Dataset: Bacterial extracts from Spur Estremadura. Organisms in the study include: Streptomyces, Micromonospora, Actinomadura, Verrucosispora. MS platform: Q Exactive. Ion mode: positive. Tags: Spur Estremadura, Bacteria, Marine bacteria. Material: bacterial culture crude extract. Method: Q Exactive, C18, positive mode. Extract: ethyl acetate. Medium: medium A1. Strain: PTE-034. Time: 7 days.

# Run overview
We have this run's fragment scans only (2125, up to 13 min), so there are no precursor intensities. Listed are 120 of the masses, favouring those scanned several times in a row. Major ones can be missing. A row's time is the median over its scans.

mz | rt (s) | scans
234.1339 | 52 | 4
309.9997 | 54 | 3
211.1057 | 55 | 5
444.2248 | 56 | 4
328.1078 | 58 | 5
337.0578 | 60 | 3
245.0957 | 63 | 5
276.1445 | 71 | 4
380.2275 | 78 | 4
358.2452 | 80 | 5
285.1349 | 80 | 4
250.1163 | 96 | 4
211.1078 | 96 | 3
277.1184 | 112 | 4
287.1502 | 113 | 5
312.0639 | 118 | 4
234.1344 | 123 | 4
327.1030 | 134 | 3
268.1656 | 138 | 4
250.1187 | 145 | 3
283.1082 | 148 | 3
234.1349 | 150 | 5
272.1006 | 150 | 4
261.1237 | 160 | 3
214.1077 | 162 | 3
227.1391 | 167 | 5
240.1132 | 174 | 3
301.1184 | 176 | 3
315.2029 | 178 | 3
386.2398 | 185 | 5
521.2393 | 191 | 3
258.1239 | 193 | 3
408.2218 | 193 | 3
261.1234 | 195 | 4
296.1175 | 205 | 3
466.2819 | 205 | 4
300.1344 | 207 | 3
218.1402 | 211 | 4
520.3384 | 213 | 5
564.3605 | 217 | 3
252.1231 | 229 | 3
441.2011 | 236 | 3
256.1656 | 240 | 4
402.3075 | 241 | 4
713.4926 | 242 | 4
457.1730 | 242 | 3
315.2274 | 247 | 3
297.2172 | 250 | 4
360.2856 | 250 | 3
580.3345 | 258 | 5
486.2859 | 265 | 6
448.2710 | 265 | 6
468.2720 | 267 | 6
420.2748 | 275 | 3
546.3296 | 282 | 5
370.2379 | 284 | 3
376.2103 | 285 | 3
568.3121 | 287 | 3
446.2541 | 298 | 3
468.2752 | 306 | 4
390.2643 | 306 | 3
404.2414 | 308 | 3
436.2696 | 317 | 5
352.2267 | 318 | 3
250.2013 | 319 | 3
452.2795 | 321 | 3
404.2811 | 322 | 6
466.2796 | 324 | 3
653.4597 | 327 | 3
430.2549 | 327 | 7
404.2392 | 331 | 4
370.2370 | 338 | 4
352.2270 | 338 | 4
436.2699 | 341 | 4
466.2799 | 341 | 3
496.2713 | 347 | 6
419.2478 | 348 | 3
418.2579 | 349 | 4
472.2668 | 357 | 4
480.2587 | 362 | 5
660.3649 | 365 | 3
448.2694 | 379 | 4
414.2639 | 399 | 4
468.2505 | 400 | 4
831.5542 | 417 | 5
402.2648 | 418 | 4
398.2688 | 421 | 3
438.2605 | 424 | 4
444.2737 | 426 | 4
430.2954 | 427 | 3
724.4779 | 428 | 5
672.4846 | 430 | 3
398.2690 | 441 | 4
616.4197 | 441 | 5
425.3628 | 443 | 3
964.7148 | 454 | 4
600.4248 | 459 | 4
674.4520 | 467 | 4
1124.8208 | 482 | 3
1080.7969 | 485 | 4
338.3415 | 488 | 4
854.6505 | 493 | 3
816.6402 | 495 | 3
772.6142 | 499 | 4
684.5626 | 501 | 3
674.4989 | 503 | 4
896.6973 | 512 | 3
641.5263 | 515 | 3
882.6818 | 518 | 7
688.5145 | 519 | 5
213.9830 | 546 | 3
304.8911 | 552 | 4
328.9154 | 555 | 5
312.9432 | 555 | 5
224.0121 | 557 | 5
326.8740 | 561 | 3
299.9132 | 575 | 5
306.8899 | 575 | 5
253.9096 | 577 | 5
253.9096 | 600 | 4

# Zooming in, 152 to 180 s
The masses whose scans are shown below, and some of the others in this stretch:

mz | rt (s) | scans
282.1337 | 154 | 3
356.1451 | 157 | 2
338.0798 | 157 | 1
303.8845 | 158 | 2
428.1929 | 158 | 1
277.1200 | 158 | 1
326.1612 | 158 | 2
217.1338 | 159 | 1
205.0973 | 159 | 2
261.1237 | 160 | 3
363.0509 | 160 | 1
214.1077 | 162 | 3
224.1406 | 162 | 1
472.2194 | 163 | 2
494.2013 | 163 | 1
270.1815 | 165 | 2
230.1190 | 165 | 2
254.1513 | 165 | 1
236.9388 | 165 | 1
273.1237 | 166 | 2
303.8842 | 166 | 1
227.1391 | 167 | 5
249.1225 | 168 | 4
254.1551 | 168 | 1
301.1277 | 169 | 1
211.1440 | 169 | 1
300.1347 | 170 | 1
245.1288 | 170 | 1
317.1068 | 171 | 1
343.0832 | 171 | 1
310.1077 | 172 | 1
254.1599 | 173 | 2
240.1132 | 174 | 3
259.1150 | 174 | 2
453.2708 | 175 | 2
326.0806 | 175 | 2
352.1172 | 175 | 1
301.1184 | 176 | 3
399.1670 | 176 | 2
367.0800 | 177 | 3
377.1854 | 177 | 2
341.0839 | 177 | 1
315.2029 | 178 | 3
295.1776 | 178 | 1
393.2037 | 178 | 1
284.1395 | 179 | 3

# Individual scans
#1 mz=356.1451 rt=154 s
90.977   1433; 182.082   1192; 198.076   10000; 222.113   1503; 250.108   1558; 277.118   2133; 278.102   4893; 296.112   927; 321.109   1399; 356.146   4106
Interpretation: Likely calcium adduct ion: CaC11H28N2O8+. Estimated probability 0.53.

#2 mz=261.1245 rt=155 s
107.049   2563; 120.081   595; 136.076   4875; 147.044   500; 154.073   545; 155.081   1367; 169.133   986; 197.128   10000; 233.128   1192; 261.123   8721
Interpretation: Likely formula C14H16N2O3 ([M+H]+, ion C14H17N2O3+).

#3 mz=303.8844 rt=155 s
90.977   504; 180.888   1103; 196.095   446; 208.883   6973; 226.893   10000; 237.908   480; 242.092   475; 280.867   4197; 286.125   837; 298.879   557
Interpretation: Reads as inorganic or metal-containing ion. Estimated probability 0.80.

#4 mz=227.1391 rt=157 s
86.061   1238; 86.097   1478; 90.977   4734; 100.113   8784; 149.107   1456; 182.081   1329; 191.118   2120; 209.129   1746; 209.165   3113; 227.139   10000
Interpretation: Likely formula C11H18N2O3 ([M+H]+, ion C11H19N2O3+). Estimated probability 0.95. Class: Carboxylic acids and derivatives.
Peaks: 227.139: C11H19N2O3+ (precursor); 209.129: C11H17N2O2+ (loss of H2O); 191.118: C11H15N2O+ (loss of 2 H2O); 182.081: C9H12NO3+ (loss of C2H7N); 149.107: C9H13N2+ (loss of C2H6O3); 100.113: C6H14N+; 86.097: C5H12N+; 86.061: C4H8NO+

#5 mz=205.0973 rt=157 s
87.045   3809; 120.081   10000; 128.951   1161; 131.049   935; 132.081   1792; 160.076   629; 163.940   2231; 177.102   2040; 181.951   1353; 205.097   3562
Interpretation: Tentatively O=C1CNC(=O)C(Cc2ccccc2)N1 or a related isomer (C11H12N2O2, [M+H]+). Estimated probability 0.55. Class: Carboxylic acids and derivatives.
Peaks: 205.097: C11H13N2O2+ (precursor); 177.102: C10H13N2O+ (loss of CO); 160.076: C10H10NO+ (loss of CH3NO); 132.081: C9H10N+ (loss of C2H3NO2); 131.049: C9H7O+ (loss of C2H6N2O); 120.081: C8H10N+ (loss of C3H3NO2); 87.045: C4H7O2+

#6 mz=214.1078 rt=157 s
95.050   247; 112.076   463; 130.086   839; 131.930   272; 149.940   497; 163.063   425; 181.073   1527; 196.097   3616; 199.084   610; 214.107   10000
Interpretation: Likely formula C10H15NO4 ([M+H]+, ion C10H16NO4+). Estimated probability 0.93.
Peaks: 214.107: C10H16NO4+ (precursor); 199.084: C9H13NO4+•; 196.097: C10H14NO3+ (loss of H2O); 181.073: C9H11NO3+•; 163.063: C9H9NO2+•; 130.086: C6H12NO2+ (loss of C4H4O2); 112.076: C6H10NO+; 95.050: C6H7O+

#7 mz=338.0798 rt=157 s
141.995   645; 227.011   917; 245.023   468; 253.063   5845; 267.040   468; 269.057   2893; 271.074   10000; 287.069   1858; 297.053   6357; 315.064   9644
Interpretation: Likely iron adduct ion: FeC13H20N3O4+. A better scan would help confirm this. Estimated probability 0.73.

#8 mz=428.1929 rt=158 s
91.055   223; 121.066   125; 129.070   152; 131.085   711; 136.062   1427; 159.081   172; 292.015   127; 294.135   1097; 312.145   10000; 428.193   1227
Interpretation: Low-mass fragments fit 131.085 C10H11+. Formula: undetermined. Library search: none.

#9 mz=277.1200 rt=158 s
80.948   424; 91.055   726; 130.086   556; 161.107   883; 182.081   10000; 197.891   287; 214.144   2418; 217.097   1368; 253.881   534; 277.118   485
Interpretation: Low-mass fragments fit 161.107 C10H13N2+, 91.055 C7H7+. Tentative formulas, best first: C14H17N2O4+, score 0.49. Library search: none.

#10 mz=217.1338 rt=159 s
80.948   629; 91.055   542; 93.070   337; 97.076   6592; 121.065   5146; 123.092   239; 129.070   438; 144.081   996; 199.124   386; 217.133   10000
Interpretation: The ion is C13H17N2O+. Estimated probability 0.99.
Peaks: 217.133: C13H17N2O+ (precursor); 199.124: C13H15N2+ (loss of H2O); 144.081: C10H10N+ (loss of C3H7NO); 129.070: C10H9+ (loss of C3H8N2O); 121.065: C8H9O+ (loss of C5H8N2); 97.076: C5H9N2+; 93.070: C7H9+; 91.055: C7H7+

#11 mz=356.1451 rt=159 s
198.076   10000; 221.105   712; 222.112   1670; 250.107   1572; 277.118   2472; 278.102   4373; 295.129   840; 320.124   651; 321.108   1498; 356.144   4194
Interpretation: Likely calcium adduct ion: CaC11H28N2O8+. Estimated probability 0.53.

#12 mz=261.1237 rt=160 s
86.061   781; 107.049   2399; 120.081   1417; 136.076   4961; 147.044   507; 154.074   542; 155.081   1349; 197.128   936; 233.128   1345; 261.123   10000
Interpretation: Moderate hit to cyclo(tyrosyl-prolyl), C12CCCN1C(=O)C(Cc1ccc(O)cc1)N=C2O; C14H16N2O3 as [M+H]+. The formula is firmer than the structure.
Peaks: 261.123: C14H17N2O3+ (precursor); 233.128: C13H17N2O2+ (loss of CO); 155.081: C7H11N2O2+; 154.074: C7H10N2O2+•; 147.044: C9H7O2+; 136.076: C8H10NO+; 107.049: C7H7O+

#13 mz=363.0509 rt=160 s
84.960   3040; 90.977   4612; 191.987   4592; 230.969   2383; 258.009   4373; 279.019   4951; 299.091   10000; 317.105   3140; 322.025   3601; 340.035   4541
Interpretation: Likely iron adduct ion: FeC14H20O6Na+. Estimated probability 0.84.

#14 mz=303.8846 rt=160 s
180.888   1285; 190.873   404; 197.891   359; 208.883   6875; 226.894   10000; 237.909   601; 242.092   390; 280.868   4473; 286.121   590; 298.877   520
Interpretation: Reads as inorganic or metal-containing ion. Estimated probability 0.80.

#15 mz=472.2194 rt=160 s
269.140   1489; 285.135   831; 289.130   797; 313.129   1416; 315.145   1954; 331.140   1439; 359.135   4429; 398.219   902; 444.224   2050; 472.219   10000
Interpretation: Likely formula C23H29N5O6 ([M+H]+, ion C23H30N5O6+). Estimated probability 0.81.
Peaks: 472.219: C23H30N5O6+ (precursor); 444.224: C22H30N5O5+ (loss of CO); 398.219: C21H28N5O3+ (loss of C2H2O3); 359.135: C17H19N4O5+; 331.140: C16H19N4O4+; 315.145: C16H19N4O3+; 313.129: C16H17N4O3+; 289.130: C14H17N4O3+; 269.140: C15H17N4O+
Ranked candidates for C23H29N5O6 [M+H]+: CC(=O)NC1Cc2ccc(O)c(c2)-n2cncc2CC(C(=O)O)NC(=O)C(CC(C)C)NC1=O (in silico): 10%; none of these: 90%

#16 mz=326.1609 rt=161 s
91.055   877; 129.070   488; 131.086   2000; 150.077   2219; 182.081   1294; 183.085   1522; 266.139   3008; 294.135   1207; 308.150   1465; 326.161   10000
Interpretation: Ion formula probably C16H24NO6+. A better scan would help confirm this. Estimated probability 0.80.
Peaks: 326.161: C16H24NO6+ (precursor); 308.150: C16H22NO5+ (loss of H2O); 294.135: C15H20NO5+ (loss of CH4O); 266.139: C14H20NO4+ (loss of C2H4O2); 182.081: C9H12NO3+; 131.086: C10H11+; 129.070: C10H9+; 91.055: C7H7+

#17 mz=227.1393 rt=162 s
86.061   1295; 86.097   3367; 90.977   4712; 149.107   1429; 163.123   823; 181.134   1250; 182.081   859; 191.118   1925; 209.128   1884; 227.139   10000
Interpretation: Likely formula C11H18N2O3 ([M+H]+, ion C11H19N2O3+). Estimated probability 0.98. Class: Carboxylic acids and derivatives.
Peaks: 227.139: C11H19N2O3+ (precursor); 209.128: C11H17N2O2+ (loss of H2O); 191.118: C11H15N2O+ (loss of 2 H2O); 182.081: C9H12NO3+ (loss of C2H7N); 181.134: C10H17N2O+ (loss of CH2O2); 163.123: C10H15N2+ (loss of CH2O2 + H2O); 149.107: C9H13N2+ (loss of C2H6O3); 86.097: C5H12N+; 86.061: C4H8NO+

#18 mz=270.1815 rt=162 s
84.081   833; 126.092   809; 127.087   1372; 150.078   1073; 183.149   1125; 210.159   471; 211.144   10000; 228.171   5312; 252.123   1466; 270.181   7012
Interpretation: Likely formula C13H23N3O3 ([M+H]+, ion C13H24N3O3+). Estimated probability 0.85. Class: Carboxylic acids and derivatives.
Peaks: 270.181: C13H24N3O3+ (precursor); 228.171: C11H22N3O2+ (loss of C2H2O); 211.144: C11H19N2O2+ (loss of C2H5NO); 210.159: C11H20N3O+ (loss of C2H4O2); 183.149: C10H19N2O+ (loss of C3H5NO2); 127.087: C6H11N2O+; 126.092: C7H12NO+; 84.081: C5H10N+
Ranked candidates for C13H23N3O3 [M+H]+: CC(=O)NCCCCC1NC(=O)C(C(C)C)NC1=O (in silico): 16%; none of these: 84%

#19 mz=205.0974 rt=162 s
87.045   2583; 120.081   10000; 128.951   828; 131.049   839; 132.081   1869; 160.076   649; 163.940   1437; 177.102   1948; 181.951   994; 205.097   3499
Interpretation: Tentatively O=C1CNC(=O)C(Cc2ccccc2)N1 or a related isomer (C11H12N2O2, [M+H]+). Estimated probability 0.55. Class: Carboxylic acids and derivatives.
Peaks: 205.097: C11H13N2O2+ (precursor); 177.102: C10H13N2O+ (loss of CO); 160.076: C10H10NO+ (loss of CH3NO); 132.081: C9H10N+ (loss of C2H3NO2); 131.049: C9H7O+ (loss of C2H6N2O); 120.081: C8H10N+ (loss of C3H3NO2); 87.045: C4H7O2+

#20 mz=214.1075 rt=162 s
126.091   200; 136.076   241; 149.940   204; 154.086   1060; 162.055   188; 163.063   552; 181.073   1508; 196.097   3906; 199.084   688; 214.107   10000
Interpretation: Likely formula C10H15NO4 ([M+H]+, ion C10H16NO4+). Estimated probability 0.95.
Peaks: 214.107: C10H16NO4+ (precursor); 199.084: C9H13NO4+•; 196.097: C10H14NO3+ (loss of H2O); 181.073: C9H11NO3+•; 163.063: C9H9NO2+•; 162.055: C9H8NO2+; 154.086: C8H12NO2+ (loss of C2H4O2); 136.076: C8H10NO+ (loss of C2H6O3); 126.091: C7H12NO+ (loss of C3H4O3)

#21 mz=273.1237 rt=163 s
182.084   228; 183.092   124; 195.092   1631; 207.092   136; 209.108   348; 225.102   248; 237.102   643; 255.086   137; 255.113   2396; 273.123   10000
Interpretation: Likely formula C15H16N2O3 ([M+H]+, ion C15H17N2O3+). Estimated probability 0.98.
Peaks: 273.123: C15H17N2O3+ (precursor); 255.113: C15H15N2O2+ (loss of H2O); 237.102: C15H13N2O+ (loss of 2 H2O); 225.102: C14H13N2O+ (loss of CH4O2); 209.108: C14H13N2+ (loss of CH2O2 + H2O); 207.092: C14H11N2+; 195.092: C13H11N2+ (loss of C2H6O3); 183.092: C12H11N2+ (loss of C3H6O3)
Ranked candidates for C15H16N2O3 [M+H]+: OCC(O)C(O)Cc1nccc2c1[nH]c1ccccc12 (in silico): 19%; 4-(9H-Pyrido[3,4-b]indol-1-yl)-1,2,4-butanetriol, OCC(O)CC(O)c1nccc2c1[nH]c1ccccc12: 4%; none of these: 77%

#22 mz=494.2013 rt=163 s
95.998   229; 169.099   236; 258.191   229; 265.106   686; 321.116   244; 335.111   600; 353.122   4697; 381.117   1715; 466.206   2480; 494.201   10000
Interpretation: Appears at about the same time as scan 15, and the two masses fit one molecule, C23H29N5O6, as [M+H]+ there and [M+Na]+ here. The ion is then C23H29N5NaO6+.
Peaks: 494.201: C23H29N5NaO6+ (precursor); 466.206: C22H29N5NaO5+ (loss of CO); 381.117: C17H18N4NaO5+; 353.122: C16H18N4NaO4+; 335.111: C16H16N4NaO3+

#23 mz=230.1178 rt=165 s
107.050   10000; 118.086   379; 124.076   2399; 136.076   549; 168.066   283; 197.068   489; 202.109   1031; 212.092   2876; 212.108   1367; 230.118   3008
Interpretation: The ion is C14H16NO2+. Estimated probability 1.00.
Peaks: 230.118: C14H16NO2+ (precursor); 212.108: C14H14NO+ (loss of H2O); 136.076: C8H10NO+ (loss of C6H6O); 124.076: C7H10NO+; 107.050: C7H7O+

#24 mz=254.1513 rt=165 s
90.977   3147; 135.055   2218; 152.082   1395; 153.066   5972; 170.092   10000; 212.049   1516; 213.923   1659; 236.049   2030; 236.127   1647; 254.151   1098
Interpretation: Low-mass fragments fit 152.082 C7H10N3O+. Formula: undetermined. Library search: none.

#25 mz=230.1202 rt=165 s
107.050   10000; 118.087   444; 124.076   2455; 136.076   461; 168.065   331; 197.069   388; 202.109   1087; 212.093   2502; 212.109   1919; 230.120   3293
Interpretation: Neutral losses: H2O to 212.109. Tentative formulas, best first: C11H20NO2S+, score 0.43. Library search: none.

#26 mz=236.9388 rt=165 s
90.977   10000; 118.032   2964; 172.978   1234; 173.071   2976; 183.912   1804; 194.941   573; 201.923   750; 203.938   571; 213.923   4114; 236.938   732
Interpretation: Reads as inorganic or metal-containing ion. Estimated probability 0.80.

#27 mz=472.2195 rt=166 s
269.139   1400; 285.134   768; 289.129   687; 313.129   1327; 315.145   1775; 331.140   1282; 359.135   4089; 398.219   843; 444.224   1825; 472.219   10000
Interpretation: Likely formula C23H29N5O6 ([M+H]+, ion C23H30N5O6+). Estimated probability 0.81.
Peaks: 472.219: C23H30N5O6+ (precursor); 444.224: C22H30N5O5+ (loss of CO); 398.219: C21H28N5O3+ (loss of C2H2O3); 359.135: C17H19N4O5+; 331.140: C16H19N4O4+; 315.145: C16H19N4O3+; 313.129: C16H17N4O3+; 289.129: C14H17N4O3+; 269.139: C15H17N4O+
Ranked candidates for C23H29N5O6 [M+H]+: CC(=O)NC1Cc2ccc(O)c(c2)-n2cncc2CC(C(=O)O)NC(=O)C(CC(C)C)NC1=O (in silico): 10%; none of these: 90%

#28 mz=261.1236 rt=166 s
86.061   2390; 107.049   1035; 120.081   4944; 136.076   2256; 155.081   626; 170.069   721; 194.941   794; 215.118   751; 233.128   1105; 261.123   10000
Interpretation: Likely formula C14H16N2O3 ([M+H]+, ion C14H17N2O3+). Estimated probability 0.97.
Peaks: 261.123: C14H17N2O3+ (precursor); 233.128: C13H17N2O2+ (loss of CO); 215.118: C13H15N2O+ (loss of CH2O2); 170.069: C7H10N2O3+•; 155.081: C7H11N2O2+; 136.076: C8H10NO+; 120.081: C8H10N+; 107.049: C7H7O+; 86.061: C4H8NO+
Ranked candidates for C14H16N2O3 [M+H]+: cyclo(-L-Phe-D-6-Hyp), O=C1C(Cc2ccccc2)N=C(O)C2(O)CCCN12: 12%; cyclo(Phe-4-Hyp), O=C1C(Cc2ccccc2)N=C(O)C2CC(O)CN12: 12%; 3S-hydroxylcyclo(S-Pro-S-Phe), O=C1NC(Cc2ccccc2)C(=O)N2C(O)CCC12: 3%; none of these: 73%

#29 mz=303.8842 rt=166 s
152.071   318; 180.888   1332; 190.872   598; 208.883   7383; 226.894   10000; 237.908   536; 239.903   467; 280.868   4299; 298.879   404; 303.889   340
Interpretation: Reads as inorganic or metal-containing ion. Estimated probability 0.80.

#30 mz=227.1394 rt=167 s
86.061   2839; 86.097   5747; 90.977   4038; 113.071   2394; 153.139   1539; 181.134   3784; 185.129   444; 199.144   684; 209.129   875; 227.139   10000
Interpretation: Likely formula C11H18N2O3 ([M+H]+, ion C11H19N2O3+). Estimated probability 0.94. Class: Carboxylic acids and derivatives.
Peaks: 227.139: C11H19N2O3+ (precursor); 209.129: C11H17N2O2+ (loss of H2O); 199.144: C10H19N2O2+ (loss of CO); 185.129: C9H17N2O2+ (loss of C2H2O); 181.134: C10H17N2O+ (loss of CH2O2); 153.139: C9H17N2+ (loss of C2H2O3); 113.071: C5H9N2O+; 86.097: C5H12N+; 86.061: C4H8NO+
Ranked candidates for C11H18N2O3 [M+H]+: CC(C)CC1NC(=O)C2C(O)CCN2C1=O: 27%; cyclo(L-Leu-L-4-Hyp), CC(C)CC1NC(=O)C2CC(O)CN2C1=O: 12%; cyclo(2-Hydroxy-Pro-Leu), CC(C)CC1NC(=O)C2(O)CCCN2C1=O: 9%; CCC(C)C1NC(=O)C2C(O)CCN2C1=O: 6%; CC(C)CC1N=C(O)C2CCC(O)N2C1=O: 6%; none of these: 40%

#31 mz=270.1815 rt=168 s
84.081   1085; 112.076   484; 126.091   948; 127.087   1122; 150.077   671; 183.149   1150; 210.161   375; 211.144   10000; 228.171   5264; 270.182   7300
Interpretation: Likely formula C13H23N3O3 ([M+H]+, ion C13H24N3O3+). Estimated probability 0.86. Class: Carboxylic acids and derivatives.
Peaks: 270.182: C13H24N3O3+ (precursor); 228.171: C11H22N3O2+ (loss of C2H2O); 211.144: C11H19N2O2+ (loss of C2H5NO); 183.149: C10H19N2O+ (loss of C3H5NO2); 127.087: C6H11N2O+; 126.091: C7H12NO+; 112.076: C6H10NO+; 84.081: C5H10N+
Ranked candidates for C13H23N3O3 [M+H]+: CC(=O)NCCCCC1NC(=O)C(C(C)C)NC1=O (in silico): 16%; none of these: 84%

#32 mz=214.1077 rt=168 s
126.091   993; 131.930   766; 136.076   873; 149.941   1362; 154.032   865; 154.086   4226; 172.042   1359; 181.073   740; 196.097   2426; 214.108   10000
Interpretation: Likely formula C10H15NO4 ([M+H]+, ion C10H16NO4+). Estimated probability 0.92.
Peaks: 214.108: C10H16NO4+ (precursor); 196.097: C10H14NO3+ (loss of H2O); 181.073: C9H11NO3+•; 154.086: C8H12NO2+ (loss of C2H4O2); 136.076: C8H10NO+ (loss of C2H6O3); 126.091: C7H12NO+ (loss of C3H4O3)

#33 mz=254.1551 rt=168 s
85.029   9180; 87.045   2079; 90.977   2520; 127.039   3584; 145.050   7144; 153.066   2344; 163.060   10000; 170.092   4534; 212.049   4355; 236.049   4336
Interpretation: Formula: undetermined. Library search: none.

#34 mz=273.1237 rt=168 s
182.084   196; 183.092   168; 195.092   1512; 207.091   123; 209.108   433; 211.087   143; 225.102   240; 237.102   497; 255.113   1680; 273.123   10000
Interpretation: Likely formula C15H16N2O3 ([M+H]+, ion C15H17N2O3+). Estimated probability 0.99. Class: Harmala alkaloids.
Peaks: 273.123: C15H17N2O3+ (precursor); 255.113: C15H15N2O2+ (loss of H2O); 237.102: C15H13N2O+ (loss of 2 H2O); 225.102: C14H13N2O+ (loss of CH4O2); 211.087: C13H11N2O+ (loss of C2H6O2); 209.108: C14H13N2+ (loss of CH2O2 + H2O); 207.091: C14H11N2+; 195.092: C13H11N2+ (loss of C2H6O3); 183.092: C12H11N2+ (loss of C3H6O3); 182.084: C12H10N2+•
Ranked candidates for C15H16N2O3 [M+H]+: OCC(O)C(O)Cc1nccc2c1[nH]c1ccccc12 (in silico): 19%; 4-(9H-Pyrido[3,4-b]indol-1-yl)-1,2,4-butanetriol, OCC(O)CC(O)c1nccc2c1[nH]c1ccccc12: 4%; none of these: 77%

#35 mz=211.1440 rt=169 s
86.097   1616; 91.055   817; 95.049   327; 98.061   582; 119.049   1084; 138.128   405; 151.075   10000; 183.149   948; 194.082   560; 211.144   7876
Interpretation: The ion is C11H19N2O2+. Estimated probability 1.00. Class: Phenols.
Peaks: 211.144: C11H19N2O2+ (precursor); 183.149: C10H19N2O+ (loss of CO); 151.075: C9H11O2+ (loss of C2H8N2); 138.128: C9H16N+ (loss of C2H3NO2); 119.049: C8H7O+; 98.061: C5H8NO+; 91.055: C7H7+; 86.097: C5H12N+

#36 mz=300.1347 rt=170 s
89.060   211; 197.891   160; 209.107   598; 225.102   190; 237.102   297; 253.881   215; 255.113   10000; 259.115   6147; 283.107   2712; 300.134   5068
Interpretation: Likely formula C16H17N3O3 ([M+H]+, ion C16H18N3O3+). Estimated probability 0.90.
Peaks: 300.134: C16H18N3O3+ (precursor); 283.107: C16H15N2O3+ (loss of NH3); 255.113: C15H15N2O2+ (loss of CH3NO); 209.107: C14H13N2+ (loss of C2H5NO3)

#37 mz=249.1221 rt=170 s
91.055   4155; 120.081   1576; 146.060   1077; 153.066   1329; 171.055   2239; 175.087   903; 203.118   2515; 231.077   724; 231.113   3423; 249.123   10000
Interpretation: This mass peaks at the same time as that of scan 4, and the two masses fit one molecule, C11H18N2O3, as [M+H]+ there and [M+Na]+ here. So this ion is probably C11H18N2NaO3+.
Peaks: 249.123: C11H18N2NaO3+ (precursor); 175.087: C10H11N2O+; 153.066: C7H9N2O2+ (loss of C4H9NaO); 146.060: C9H8NO+; 120.081: C8H10N+; 91.055: C7H7+

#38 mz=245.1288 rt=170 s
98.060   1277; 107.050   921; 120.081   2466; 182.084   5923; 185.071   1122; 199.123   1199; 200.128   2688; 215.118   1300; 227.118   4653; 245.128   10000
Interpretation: Likely formula C14H16N2O2 ([M+H]+, ion C14H17N2O2+). Estimated probability 0.85.
Peaks: 245.128: C14H17N2O2+ (precursor); 227.118: C14H15N2O+ (loss of H2O); 215.118: C13H15N2O+ (loss of CH2O); 199.123: C13H15N2+ (loss of CH2O2); 185.071: C11H9N2O+ (loss of C3H8O); 182.084: C12H10N2+•; 120.081: C8H10N+; 107.050: C7H7O+; 98.060: C5H8NO+
Ranked candidates: cyclo(L-Phe-D-Pro), O=C1NC(Cc2ccccc2)C(=O)N2CCCC12 as [M+H]+: 44%; Prolylyphenylalanine, O=C(O)C(Cc1ccccc1)NC(=O)C1CCCN1 as [M+H-H2O]+: 6%; none of these: 50%

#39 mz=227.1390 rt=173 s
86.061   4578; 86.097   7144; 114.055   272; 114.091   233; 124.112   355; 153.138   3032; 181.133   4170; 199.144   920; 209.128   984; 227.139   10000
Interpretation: The ion is C11H19N2O3+. Estimated probability 1.00. Class: Carboxylic acids and derivatives.
Peaks: 227.139: C11H19N2O3+ (precursor); 209.128: C11H17N2O2+ (loss of H2O); 199.144: C10H19N2O2+ (loss of CO); 181.133: C10H17N2O+ (loss of CH2O2); 153.138: C9H17N2+ (loss of C2H2O3); 124.112: C8H14N+; 86.097: C5H12N+; 86.061: C4H8NO+

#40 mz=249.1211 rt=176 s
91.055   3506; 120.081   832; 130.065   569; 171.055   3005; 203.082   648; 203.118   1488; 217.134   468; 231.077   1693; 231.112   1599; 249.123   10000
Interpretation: This mass peaks at the same time as that of scan 4, and the two masses fit one molecule, C11H18N2O3, as [M+H]+ there and [M+Na]+ here. So this ion is probably C11H18N2NaO3+.
Peaks: 249.123: C11H18N2NaO3+ (precursor); 231.112: C11H16N2NaO2+ (loss of H2O); 130.065: C9H8N+; 120.081: C8H10N+; 91.055: C7H7+

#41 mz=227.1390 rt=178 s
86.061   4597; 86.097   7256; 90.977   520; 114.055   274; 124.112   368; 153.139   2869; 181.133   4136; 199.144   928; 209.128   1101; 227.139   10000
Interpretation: The ion is C11H19N2O3+. Estimated probability 1.00.
Peaks: 227.139: C11H19N2O3+ (precursor); 209.128: C11H17N2O2+ (loss of H2O); 199.144: C10H19N2O2+ (loss of CO); 181.133: C10H17N2O+ (loss of CH2O2); 153.139: C9H17N2+ (loss of C2H2O3); 124.112: C8H14N+; 86.097: C5H12N+; 86.061: C4H8NO+

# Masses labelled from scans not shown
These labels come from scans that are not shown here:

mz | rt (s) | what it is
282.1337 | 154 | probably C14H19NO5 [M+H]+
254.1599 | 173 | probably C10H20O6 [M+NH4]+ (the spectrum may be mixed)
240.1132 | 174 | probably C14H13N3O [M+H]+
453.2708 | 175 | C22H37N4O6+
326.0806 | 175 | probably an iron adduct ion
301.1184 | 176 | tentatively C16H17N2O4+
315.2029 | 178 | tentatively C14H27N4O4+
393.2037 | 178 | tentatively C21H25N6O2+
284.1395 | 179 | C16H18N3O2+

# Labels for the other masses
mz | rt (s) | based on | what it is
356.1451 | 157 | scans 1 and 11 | probably a calcium adduct ion
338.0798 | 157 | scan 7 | probably an iron adduct ion
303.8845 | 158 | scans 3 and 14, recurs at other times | probably an inorganic or metal-containing ion (perhaps background, or a peak's tail)
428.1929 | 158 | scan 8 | unassigned
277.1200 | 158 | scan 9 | unassigned
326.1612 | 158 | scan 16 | tentatively C16H24NO6+
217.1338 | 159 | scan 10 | C13H17N2O+
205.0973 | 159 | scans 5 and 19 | tentatively O=C1CNC(=O)C(Cc2ccccc2)N1 or an isomer, C11H12N2O2 [M+H]+
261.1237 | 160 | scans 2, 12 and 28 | tentatively cyclo(tyrosyl-prolyl) or an isomer, C14H16N2O3 [M+H]+
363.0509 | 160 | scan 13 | probably an iron adduct ion
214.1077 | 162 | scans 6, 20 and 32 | probably C10H15NO4 [M+H]+
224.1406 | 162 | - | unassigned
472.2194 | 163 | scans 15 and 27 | probably C23H29N5O6 [M+H]+
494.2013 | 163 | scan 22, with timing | probably [M+Na]+ of the molecule that gives 472.2194 (C23H29N5O6)
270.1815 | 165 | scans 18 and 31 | probably C13H23N3O3 [M+H]+
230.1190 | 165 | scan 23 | C14H16NO2+
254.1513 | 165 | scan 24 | unassigned
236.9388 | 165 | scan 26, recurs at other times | probably an inorganic or metal-containing ion (perhaps background, or a peak's tail)
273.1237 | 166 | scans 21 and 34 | probably C15H16N2O3 [M+H]+
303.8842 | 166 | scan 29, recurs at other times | probably an inorganic or metal-containing ion (perhaps background, or a peak's tail)
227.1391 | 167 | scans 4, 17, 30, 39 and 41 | probably C11H18N2O3 [M+H]+
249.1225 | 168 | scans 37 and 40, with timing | probably [M+Na]+ of the molecule that gives 227.1391 (C11H18N2O3)
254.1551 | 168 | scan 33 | unassigned
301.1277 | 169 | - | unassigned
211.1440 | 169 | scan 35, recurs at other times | C11H19N2O2+ (perhaps background, or a peak's tail)
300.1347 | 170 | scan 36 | probably C16H17N3O3 [M+H]+
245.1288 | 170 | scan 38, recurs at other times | probably C14H16N2O2 [M+H]+ (perhaps background, or a peak's tail)
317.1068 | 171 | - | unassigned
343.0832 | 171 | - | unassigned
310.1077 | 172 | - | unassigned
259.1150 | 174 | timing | probably [M+Na]+ of the molecule that gives 254.1599 (C10H20O6)
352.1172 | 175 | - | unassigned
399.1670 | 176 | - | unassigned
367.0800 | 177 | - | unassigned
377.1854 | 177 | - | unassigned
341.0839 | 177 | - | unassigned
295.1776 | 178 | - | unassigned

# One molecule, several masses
- At 163 s, 2 masses probably come from one molecule, C23H29N5O6: 472.2194 [M+H]+ and 494.2013 [M+Na]+.
- At 167 s, 2 masses probably come from one molecule, C11H18N2O3: 227.1391 [M+H]+ and 249.1225 [M+Na]+.
- At 173 s, 2 masses probably come from one molecule, C10H20O6: 254.1599 [M+NH4]+ and 259.1150 [M+Na]+.